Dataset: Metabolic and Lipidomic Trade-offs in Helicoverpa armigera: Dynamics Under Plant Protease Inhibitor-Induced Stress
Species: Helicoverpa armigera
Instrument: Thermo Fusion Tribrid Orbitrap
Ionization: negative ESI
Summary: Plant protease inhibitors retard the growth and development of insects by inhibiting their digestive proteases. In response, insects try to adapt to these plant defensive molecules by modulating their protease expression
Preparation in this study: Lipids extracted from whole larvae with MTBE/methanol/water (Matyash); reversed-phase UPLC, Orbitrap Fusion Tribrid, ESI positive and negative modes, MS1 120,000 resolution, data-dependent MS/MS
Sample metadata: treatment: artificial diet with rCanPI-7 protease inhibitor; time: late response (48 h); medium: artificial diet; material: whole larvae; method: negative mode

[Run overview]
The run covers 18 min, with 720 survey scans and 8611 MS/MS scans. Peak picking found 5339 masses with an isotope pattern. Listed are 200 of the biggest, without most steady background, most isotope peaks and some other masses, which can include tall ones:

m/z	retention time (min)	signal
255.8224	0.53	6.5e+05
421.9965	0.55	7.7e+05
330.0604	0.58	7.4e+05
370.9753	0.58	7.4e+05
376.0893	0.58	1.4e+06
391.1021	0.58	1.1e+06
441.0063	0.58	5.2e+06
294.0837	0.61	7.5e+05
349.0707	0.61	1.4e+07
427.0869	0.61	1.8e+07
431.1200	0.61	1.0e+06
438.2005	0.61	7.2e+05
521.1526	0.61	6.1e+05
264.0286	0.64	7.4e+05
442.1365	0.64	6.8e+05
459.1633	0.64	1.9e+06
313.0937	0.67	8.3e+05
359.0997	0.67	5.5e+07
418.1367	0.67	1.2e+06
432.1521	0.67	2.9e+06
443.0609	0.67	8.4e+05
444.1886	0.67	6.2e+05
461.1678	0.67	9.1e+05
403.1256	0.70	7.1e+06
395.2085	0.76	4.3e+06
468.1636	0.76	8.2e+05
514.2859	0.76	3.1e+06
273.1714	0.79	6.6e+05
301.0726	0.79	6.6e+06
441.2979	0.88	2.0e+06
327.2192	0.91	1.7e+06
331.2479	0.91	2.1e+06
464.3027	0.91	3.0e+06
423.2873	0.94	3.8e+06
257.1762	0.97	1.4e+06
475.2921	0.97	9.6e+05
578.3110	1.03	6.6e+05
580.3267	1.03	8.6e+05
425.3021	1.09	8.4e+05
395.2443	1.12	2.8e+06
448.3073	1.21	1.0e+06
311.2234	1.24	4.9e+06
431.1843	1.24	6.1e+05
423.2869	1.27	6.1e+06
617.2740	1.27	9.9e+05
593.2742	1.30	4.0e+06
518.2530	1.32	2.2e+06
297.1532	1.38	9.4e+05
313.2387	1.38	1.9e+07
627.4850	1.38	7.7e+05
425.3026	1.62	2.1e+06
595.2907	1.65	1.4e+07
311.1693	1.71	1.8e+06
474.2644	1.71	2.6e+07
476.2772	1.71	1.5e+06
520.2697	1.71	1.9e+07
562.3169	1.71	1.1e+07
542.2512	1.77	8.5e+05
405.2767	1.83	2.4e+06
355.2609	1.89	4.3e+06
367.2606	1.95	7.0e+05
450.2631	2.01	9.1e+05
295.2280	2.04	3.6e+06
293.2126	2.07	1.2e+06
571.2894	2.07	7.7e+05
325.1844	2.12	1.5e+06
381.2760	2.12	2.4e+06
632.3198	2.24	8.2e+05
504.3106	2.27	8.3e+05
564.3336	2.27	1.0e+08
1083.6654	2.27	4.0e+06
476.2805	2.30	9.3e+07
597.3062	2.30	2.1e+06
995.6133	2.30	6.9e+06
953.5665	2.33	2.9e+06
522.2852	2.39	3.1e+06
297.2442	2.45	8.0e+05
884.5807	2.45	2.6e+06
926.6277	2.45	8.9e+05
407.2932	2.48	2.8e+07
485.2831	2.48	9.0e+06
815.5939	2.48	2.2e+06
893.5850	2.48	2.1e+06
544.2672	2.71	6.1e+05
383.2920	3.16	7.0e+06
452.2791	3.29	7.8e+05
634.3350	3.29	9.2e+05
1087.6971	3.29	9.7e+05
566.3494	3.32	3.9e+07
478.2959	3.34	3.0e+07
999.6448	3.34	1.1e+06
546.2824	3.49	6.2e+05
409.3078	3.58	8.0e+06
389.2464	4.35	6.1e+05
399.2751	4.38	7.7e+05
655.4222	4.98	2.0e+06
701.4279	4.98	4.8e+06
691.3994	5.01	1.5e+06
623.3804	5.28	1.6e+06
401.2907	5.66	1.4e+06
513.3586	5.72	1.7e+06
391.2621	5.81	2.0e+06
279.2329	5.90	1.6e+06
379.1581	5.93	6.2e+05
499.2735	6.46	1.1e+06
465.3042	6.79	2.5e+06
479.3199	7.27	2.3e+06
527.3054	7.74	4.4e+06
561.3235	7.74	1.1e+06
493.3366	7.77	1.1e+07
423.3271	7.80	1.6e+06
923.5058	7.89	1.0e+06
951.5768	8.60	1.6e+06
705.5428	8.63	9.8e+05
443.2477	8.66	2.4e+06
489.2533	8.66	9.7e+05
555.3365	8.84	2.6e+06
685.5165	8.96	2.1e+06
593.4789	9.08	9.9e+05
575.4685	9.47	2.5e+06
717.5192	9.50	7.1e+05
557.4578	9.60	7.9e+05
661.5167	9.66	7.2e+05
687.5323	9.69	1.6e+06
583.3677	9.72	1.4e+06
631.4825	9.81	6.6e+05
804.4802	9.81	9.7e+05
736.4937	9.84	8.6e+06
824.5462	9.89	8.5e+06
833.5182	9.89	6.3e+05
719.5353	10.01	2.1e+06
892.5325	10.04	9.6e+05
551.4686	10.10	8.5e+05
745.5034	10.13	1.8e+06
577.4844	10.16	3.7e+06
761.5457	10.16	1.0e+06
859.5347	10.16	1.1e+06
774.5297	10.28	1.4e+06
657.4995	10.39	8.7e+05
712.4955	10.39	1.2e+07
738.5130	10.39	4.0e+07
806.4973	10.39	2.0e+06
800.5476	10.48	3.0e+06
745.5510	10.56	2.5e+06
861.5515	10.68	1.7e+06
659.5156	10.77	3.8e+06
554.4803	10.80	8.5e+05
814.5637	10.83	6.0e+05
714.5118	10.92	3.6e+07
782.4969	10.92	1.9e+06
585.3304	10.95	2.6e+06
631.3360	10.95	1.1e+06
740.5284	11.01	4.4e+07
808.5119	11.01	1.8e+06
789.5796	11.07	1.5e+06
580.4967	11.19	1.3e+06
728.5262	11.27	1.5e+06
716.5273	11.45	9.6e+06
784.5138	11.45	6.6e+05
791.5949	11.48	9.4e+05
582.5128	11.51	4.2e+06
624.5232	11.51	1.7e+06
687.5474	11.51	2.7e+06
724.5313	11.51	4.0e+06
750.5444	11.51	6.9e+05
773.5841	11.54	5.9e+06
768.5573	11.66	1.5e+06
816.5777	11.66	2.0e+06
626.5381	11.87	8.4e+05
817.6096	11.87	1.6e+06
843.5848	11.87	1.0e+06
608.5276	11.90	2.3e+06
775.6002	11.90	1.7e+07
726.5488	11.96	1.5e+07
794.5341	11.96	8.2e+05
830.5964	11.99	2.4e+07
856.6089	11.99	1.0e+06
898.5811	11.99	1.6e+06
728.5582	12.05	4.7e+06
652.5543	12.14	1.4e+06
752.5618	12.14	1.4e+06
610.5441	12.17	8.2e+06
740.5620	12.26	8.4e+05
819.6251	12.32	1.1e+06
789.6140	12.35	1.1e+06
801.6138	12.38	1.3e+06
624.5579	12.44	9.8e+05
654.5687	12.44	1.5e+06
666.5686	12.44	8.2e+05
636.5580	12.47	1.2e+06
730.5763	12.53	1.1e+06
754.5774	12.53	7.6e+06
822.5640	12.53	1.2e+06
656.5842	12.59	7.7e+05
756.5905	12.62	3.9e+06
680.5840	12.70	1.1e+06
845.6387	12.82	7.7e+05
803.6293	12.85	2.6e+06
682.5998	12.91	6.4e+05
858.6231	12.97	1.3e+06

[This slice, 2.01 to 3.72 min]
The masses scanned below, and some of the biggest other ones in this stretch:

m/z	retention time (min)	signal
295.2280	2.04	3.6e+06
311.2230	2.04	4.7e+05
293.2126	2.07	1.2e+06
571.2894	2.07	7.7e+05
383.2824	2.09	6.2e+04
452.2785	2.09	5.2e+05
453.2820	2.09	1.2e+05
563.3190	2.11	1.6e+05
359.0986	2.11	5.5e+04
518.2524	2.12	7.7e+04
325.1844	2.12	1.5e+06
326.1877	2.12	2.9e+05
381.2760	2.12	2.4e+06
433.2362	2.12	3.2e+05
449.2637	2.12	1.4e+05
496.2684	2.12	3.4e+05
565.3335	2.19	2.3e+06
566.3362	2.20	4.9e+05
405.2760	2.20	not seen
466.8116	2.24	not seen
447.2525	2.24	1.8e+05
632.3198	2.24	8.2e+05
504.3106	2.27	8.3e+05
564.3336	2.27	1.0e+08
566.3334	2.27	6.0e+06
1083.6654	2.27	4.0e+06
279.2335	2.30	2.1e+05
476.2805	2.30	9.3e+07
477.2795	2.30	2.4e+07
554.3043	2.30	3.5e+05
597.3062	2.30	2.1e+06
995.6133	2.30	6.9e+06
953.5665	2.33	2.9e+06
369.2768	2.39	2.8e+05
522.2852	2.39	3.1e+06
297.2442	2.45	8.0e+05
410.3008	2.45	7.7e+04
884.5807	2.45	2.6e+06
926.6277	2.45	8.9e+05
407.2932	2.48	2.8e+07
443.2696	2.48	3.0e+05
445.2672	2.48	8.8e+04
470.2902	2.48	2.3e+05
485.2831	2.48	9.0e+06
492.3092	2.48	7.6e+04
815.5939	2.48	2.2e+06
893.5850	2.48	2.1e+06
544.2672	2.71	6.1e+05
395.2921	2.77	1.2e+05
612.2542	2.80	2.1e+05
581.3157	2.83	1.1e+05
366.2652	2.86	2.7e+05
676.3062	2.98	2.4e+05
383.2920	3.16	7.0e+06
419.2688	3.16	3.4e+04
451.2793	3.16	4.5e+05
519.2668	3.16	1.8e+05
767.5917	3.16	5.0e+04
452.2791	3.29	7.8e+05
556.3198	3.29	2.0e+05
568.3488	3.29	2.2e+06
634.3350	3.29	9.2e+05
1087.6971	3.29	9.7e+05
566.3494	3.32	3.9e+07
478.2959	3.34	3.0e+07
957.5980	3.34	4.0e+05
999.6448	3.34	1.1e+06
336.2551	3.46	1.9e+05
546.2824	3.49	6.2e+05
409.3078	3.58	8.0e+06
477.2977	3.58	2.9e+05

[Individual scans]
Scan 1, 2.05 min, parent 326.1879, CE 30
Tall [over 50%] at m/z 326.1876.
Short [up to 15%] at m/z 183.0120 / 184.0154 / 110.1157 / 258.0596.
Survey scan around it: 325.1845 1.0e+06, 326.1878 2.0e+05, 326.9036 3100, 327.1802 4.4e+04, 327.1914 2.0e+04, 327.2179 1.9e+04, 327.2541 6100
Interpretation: C18H29O3S-; most likely C18H30O3S as [M-H]-. No structure assigned. Likely class: Benzene and substituted derivatives. The selected precursor is its M+1 isotope peak.

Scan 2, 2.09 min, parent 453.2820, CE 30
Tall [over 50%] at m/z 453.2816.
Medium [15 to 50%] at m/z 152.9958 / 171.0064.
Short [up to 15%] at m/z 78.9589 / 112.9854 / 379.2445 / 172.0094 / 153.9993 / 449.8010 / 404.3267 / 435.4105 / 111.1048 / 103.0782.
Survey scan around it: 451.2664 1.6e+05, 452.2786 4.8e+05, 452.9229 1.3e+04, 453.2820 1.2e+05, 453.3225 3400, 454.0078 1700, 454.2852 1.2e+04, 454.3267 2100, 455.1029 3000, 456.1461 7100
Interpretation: Composition C21H43NO7P-; not identified further. Likely class: Glycerophospholipids. The selected precursor is its M+1 isotope peak.

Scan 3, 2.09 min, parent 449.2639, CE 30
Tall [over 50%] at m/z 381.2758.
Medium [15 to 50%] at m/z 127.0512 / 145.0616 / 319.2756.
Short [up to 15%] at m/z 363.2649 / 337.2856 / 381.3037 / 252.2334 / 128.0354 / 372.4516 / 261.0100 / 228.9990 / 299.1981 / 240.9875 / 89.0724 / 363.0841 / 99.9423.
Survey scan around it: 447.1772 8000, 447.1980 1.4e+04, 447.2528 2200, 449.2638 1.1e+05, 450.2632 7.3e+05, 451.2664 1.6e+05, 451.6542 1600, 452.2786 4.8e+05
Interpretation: Losses from the precursor: C3H2O3 to 363.2649. No confident formula. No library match.

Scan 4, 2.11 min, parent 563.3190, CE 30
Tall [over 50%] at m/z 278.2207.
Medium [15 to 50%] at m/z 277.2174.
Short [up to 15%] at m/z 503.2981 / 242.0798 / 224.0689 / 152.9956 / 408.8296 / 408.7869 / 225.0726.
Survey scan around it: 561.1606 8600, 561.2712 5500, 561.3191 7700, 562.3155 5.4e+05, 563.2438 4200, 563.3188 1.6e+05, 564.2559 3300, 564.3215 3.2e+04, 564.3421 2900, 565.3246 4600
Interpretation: Losses from the precursor: C2H4O2 to 503.2981. Composition C27H49NO9P-; not identified further. The selected precursor is its M+1 isotope peak.

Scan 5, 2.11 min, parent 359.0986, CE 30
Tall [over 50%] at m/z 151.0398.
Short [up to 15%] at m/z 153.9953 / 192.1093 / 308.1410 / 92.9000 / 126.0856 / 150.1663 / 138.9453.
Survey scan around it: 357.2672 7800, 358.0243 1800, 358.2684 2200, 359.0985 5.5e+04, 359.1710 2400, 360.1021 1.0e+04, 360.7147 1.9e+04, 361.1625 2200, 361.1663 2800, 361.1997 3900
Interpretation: C15H19O10-; most likely C14H18O8 as [M+HCOO]-. No structure assigned. A better scan would help confirm this.

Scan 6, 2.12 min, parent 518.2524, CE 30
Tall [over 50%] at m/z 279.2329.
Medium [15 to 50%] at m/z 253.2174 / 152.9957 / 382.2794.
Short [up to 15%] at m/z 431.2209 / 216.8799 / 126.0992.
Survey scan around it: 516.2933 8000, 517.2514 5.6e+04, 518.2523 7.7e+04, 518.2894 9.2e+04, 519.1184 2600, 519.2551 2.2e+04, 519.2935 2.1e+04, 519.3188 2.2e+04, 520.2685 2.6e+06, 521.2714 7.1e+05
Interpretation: Likely the lipid LPS 18:3 (C24H42NO9P, [M-H]-). A better scan would help confirm this. The spectrum may be mixed.

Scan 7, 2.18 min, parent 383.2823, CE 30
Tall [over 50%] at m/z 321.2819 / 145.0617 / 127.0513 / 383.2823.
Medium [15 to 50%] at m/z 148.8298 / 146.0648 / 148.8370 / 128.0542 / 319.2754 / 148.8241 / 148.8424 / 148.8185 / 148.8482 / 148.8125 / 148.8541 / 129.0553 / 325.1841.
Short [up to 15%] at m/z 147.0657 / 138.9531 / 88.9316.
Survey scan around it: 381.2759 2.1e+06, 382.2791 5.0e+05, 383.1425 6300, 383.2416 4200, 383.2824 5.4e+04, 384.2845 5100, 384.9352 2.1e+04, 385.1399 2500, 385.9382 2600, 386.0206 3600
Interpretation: Ion formula probably C21H37N2O4-. The selected precursor is its M+2 isotope peak.

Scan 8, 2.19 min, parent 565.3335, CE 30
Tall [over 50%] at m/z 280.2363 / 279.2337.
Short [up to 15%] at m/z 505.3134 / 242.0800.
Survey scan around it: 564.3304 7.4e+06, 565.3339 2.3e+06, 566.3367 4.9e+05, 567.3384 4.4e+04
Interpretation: Losses from the precursor: C2H4O2 to 505.3134. Composition C27H51NO9P-; not identified further. The selected precursor is its M+1 isotope peak.

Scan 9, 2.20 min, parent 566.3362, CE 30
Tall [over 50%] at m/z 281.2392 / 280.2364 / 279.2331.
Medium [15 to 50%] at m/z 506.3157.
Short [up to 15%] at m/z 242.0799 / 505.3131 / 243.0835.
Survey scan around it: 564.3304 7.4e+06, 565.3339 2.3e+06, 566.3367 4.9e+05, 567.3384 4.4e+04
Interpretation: Losses from the precursor: C2H4O2 to 506.3157. Likely the lipid LPC 18:2 (C26H50NO7P, [M+HCOO]-). The selected precursor is its M+2 isotope peak.

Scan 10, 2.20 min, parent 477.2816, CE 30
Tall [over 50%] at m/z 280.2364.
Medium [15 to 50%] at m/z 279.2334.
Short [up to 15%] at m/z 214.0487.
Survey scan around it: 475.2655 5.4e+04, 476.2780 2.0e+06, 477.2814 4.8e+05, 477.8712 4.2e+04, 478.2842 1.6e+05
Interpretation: Composition C23H43NO7P-; not identified further. The selected precursor is its M+1 isotope peak.

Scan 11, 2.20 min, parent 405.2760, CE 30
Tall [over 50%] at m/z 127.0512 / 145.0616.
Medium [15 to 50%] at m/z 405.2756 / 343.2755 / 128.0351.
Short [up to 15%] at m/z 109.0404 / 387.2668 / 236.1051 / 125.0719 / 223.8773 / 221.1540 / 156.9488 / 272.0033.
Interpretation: Likely the lipid FA 18:3 amide of glutamine (C23H38N2O4, [M-H]-).

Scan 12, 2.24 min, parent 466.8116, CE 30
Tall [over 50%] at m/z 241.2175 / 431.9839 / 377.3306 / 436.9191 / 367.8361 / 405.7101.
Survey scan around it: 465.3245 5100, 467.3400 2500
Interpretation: Reads as inorganic or metal-containing ion.

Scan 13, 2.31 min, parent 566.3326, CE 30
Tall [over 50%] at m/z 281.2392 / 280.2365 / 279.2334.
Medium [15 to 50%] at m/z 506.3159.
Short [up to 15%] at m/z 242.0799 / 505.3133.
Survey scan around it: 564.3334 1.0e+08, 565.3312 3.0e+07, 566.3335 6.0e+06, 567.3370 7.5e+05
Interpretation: Likely the lipid LPC 18:2 (C26H50NO7P, [M+HCOO]-). The selected precursor is its M+2 isotope peak.

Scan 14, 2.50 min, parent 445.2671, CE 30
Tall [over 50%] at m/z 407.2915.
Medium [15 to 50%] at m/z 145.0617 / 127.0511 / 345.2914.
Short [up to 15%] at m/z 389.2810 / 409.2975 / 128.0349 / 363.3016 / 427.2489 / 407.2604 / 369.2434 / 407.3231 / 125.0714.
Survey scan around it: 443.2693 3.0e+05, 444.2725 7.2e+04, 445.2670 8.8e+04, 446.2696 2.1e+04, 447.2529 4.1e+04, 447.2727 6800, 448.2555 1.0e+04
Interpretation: No confident formula. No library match.

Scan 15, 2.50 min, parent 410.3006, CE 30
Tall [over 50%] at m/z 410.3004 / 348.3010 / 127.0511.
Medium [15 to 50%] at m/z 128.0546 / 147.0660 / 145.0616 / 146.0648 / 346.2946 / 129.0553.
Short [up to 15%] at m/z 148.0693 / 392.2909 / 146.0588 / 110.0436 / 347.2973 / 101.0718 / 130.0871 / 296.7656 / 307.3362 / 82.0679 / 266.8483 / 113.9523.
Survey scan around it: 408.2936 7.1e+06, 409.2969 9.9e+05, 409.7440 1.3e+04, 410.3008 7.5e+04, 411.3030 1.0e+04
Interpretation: Losses from the precursor: H2O to 392.2909. No confident formula. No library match.

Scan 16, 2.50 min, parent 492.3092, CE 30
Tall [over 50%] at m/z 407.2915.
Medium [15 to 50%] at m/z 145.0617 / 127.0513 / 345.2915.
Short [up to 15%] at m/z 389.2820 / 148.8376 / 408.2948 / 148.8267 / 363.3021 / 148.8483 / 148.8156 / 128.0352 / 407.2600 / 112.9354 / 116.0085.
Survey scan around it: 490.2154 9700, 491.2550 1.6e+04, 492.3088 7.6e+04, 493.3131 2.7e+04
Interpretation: Ion formula probably C26H42N3O6-.

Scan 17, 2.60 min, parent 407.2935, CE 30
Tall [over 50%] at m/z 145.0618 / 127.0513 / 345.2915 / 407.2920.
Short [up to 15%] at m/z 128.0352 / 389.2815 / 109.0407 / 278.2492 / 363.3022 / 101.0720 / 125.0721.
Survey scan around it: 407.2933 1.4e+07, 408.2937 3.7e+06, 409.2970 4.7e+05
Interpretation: Composition C23H39N2O4-; not identified further. Likely class: Carboxylic acids and derivatives.

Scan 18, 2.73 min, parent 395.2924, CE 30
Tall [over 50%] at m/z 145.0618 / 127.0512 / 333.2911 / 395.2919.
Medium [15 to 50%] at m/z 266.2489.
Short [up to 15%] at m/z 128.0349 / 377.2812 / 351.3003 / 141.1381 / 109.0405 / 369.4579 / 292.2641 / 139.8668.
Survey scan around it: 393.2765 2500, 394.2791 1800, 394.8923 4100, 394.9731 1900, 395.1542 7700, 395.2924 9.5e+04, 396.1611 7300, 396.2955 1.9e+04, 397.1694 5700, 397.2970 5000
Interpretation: C22H39N2O4-; most likely C22H40N2O4 as [M-H]-. No structure assigned. Likely class: Carboxylic acids and derivatives.

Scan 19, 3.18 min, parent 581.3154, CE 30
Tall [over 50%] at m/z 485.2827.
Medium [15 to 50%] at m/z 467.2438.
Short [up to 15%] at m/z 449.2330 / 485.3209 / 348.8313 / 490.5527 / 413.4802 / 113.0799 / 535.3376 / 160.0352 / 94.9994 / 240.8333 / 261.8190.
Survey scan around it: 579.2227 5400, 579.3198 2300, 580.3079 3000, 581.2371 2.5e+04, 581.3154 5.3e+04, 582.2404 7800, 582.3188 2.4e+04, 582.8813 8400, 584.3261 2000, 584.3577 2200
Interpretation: No confident formula. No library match.

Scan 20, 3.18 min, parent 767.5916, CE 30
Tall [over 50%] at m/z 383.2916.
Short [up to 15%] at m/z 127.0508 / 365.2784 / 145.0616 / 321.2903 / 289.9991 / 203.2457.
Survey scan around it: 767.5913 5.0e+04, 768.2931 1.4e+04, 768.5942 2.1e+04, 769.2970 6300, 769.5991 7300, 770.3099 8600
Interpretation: Composition C42H79N4O8-; not identified further. Likely class: Carboxylic acids and derivatives. Another ion of the same compound would help confirm this.

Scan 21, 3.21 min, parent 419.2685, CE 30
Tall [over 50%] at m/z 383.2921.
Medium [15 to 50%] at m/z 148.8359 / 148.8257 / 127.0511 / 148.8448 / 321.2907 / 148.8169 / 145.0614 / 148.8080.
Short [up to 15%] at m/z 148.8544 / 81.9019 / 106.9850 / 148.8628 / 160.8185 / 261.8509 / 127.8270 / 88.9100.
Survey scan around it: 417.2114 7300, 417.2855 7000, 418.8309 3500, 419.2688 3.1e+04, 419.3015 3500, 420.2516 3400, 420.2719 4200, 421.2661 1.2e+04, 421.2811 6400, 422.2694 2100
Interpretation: Losses from the precursor: HCl to 383.2921. [M+Cl]- of C21H40N2O4; probably Gln-C16:0, CCCCCCCCCCCCCCCC(=O)NC(CCC(N)=O)C(=O)O or a near isomer. Likely class: Carboxylic acids and derivatives. Another ion of the same compound would help confirm this.

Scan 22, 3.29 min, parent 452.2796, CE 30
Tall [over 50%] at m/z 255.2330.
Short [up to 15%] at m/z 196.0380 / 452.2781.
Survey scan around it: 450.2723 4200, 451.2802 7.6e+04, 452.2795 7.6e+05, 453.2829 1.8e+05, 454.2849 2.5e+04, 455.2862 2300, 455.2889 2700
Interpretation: Lipid: LPE 16:0 (C21H44NO7P, [M-H]-).

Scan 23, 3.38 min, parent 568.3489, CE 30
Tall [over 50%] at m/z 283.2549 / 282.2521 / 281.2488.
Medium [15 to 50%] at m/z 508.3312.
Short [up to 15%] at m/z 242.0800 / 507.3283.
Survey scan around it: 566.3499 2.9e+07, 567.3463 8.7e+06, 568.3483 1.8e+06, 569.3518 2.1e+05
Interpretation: Ion formula probably C27H53NO9P-. The selected precursor is its M+2 isotope peak.

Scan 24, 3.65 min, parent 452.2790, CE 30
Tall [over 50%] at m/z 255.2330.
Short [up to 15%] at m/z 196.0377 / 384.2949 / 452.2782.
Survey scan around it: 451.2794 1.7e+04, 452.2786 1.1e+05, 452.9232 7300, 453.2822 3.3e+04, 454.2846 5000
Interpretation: Fragments are those of a lysophosphatidylethanolamine. Mass fits LPE 16:0, C21H44NO7P, as [M-H]-.

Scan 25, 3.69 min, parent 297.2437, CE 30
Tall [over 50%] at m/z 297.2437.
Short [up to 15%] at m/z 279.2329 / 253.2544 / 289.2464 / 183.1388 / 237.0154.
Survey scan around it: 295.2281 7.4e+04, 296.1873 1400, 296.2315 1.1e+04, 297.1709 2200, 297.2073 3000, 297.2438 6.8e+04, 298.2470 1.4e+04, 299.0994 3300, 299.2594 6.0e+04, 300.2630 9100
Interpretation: Composition C18H33O3-; not identified further. Likely class: Fatty Acyls.

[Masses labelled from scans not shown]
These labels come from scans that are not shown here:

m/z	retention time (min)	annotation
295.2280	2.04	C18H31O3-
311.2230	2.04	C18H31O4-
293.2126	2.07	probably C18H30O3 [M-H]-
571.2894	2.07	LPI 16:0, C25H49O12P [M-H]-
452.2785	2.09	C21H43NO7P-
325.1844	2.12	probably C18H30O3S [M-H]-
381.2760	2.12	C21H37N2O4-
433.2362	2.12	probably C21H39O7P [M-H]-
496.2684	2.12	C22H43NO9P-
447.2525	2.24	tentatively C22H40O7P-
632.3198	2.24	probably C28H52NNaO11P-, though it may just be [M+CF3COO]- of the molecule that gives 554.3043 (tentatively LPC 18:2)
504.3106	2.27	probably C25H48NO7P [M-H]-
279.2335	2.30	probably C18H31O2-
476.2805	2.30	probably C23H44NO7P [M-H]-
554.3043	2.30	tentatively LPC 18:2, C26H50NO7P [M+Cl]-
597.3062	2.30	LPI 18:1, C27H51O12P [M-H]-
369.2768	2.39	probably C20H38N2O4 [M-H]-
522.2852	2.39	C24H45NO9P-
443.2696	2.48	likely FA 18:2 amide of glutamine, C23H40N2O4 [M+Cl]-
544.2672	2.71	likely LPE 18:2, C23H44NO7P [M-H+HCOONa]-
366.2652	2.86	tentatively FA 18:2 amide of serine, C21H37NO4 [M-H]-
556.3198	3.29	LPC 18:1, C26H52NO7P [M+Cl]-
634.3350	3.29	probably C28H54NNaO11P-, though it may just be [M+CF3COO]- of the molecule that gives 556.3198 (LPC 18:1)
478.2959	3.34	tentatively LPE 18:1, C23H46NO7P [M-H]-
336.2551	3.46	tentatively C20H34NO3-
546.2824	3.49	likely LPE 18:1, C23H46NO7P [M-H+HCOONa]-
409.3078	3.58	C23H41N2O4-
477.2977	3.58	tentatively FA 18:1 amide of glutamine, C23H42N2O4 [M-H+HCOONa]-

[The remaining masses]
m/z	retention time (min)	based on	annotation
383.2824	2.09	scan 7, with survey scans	probably an isotope peak of 381.2760
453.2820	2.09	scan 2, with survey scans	probably an isotope peak of 452.2785
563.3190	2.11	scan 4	perhaps an isotope peak of C27H49NO9P-
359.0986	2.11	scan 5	probably C14H18O8 [M+HCOO]-
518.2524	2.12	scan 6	likely LPS 18:3, C24H42NO9P [M-H]- (the spectrum may be mixed)
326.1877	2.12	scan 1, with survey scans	probably an isotope peak of 325.1844
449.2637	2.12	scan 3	unknown
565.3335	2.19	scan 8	perhaps an isotope peak of C27H51NO9P-
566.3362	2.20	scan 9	perhaps an isotope peak of C27H51NO9P-
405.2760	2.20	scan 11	likely FA 18:3 amide of glutamine, C23H38N2O4 [M-H]- (not in the survey scan, so doubtful)
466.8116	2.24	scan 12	probably an inorganic or metal-containing ion (not in the survey scan, so doubtful)
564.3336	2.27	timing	probably [M+HCOO]- of the molecule that gives 554.3043 (tentatively LPC 18:2)
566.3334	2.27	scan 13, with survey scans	probably an isotope peak of 564.3336
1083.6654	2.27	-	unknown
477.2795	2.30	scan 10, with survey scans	probably an isotope peak of 476.2805
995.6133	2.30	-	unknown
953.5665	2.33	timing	probably [2M-H]- of the molecule that gives 476.2805 (C23H44NO7P)
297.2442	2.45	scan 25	C18H33O3-
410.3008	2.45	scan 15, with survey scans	probably an isotope peak of 407.2932
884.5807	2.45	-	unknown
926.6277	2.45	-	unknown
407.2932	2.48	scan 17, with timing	probably [M-H]- of the molecule that gives 443.2696 (likely FA 18:2 amide of glutamine)
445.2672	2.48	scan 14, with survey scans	probably an isotope peak of 443.2696
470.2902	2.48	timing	probably [M+NO3]- of the molecule that gives 443.2696 (likely FA 18:2 amide of glutamine)
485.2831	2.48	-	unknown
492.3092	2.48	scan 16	tentatively C26H42N3O6-
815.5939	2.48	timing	probably [2M-H]- of the molecule that gives 443.2696 (likely FA 18:2 amide of glutamine)
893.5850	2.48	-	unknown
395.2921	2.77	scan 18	probably C22H40N2O4 [M-H]-
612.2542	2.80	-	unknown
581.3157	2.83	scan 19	unknown
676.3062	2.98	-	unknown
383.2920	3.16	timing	probably [M-H]- of the molecule that gives 419.2688 (likely Gln-C16:0 or an isomer)
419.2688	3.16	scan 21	likely Gln-C16:0 or an isomer, C21H40N2O4 [M+Cl]-
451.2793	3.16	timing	probably [M-H+HCOONa]- of the molecule that gives 419.2688 (likely Gln-C16:0 or an isomer)
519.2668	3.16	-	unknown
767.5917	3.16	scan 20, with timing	probably [2M-H]- of the molecule that gives 419.2688 (likely Gln-C16:0 or an isomer)
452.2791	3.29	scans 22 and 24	LPE 16:0, C21H44NO7P [M-H]-
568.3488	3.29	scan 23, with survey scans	probably an isotope peak of 566.3494
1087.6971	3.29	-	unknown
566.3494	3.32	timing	probably [M+HCOO]- of the molecule that gives 556.3198 (LPC 18:1)
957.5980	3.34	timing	probably [2M-H]- of the molecule that gives 478.2959 (tentatively LPE 18:1)
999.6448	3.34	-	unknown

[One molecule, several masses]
- At 2.30 min, 2 masses probably come from one molecule, tentatively LPC 18:2 (C26H50NO7P): 554.3043 [M+Cl]- and 564.3336 [M+HCOO]-.
- At 2.30 min, 2 masses probably come from one molecule, C23H44NO7P: 476.2805 [M-H]- and 953.5665 [2M-H]-.
- At 2.48 min, 4 masses probably come from one molecule, likely FA 18:2 amide of glutamine (C23H40N2O4): 443.2696 [M+Cl]-, 407.2932 [M-H]-, 470.2902 [M+NO3]- and 815.5939 [2M-H]-.
- At 3.16 min, 4 masses probably come from one molecule, likely Gln-C16:0 or an isomer (C21H40N2O4): 419.2688 [M+Cl]-, 383.2920 [M-H]-, 451.2793 [M-H+HCOONa]- and 767.5917 [2M-H]-.
- At 3.29 min, 2 masses probably come from one molecule, LPC 18:1 (C26H52NO7P): 556.3198 [M+Cl]- and 566.3494 [M+HCOO]-.
- At 3.34 min, 2 masses probably come from one molecule, tentatively LPE 18:1 (C23H46NO7P): 478.2959 [M-H]- and 957.5980 [2M-H]-.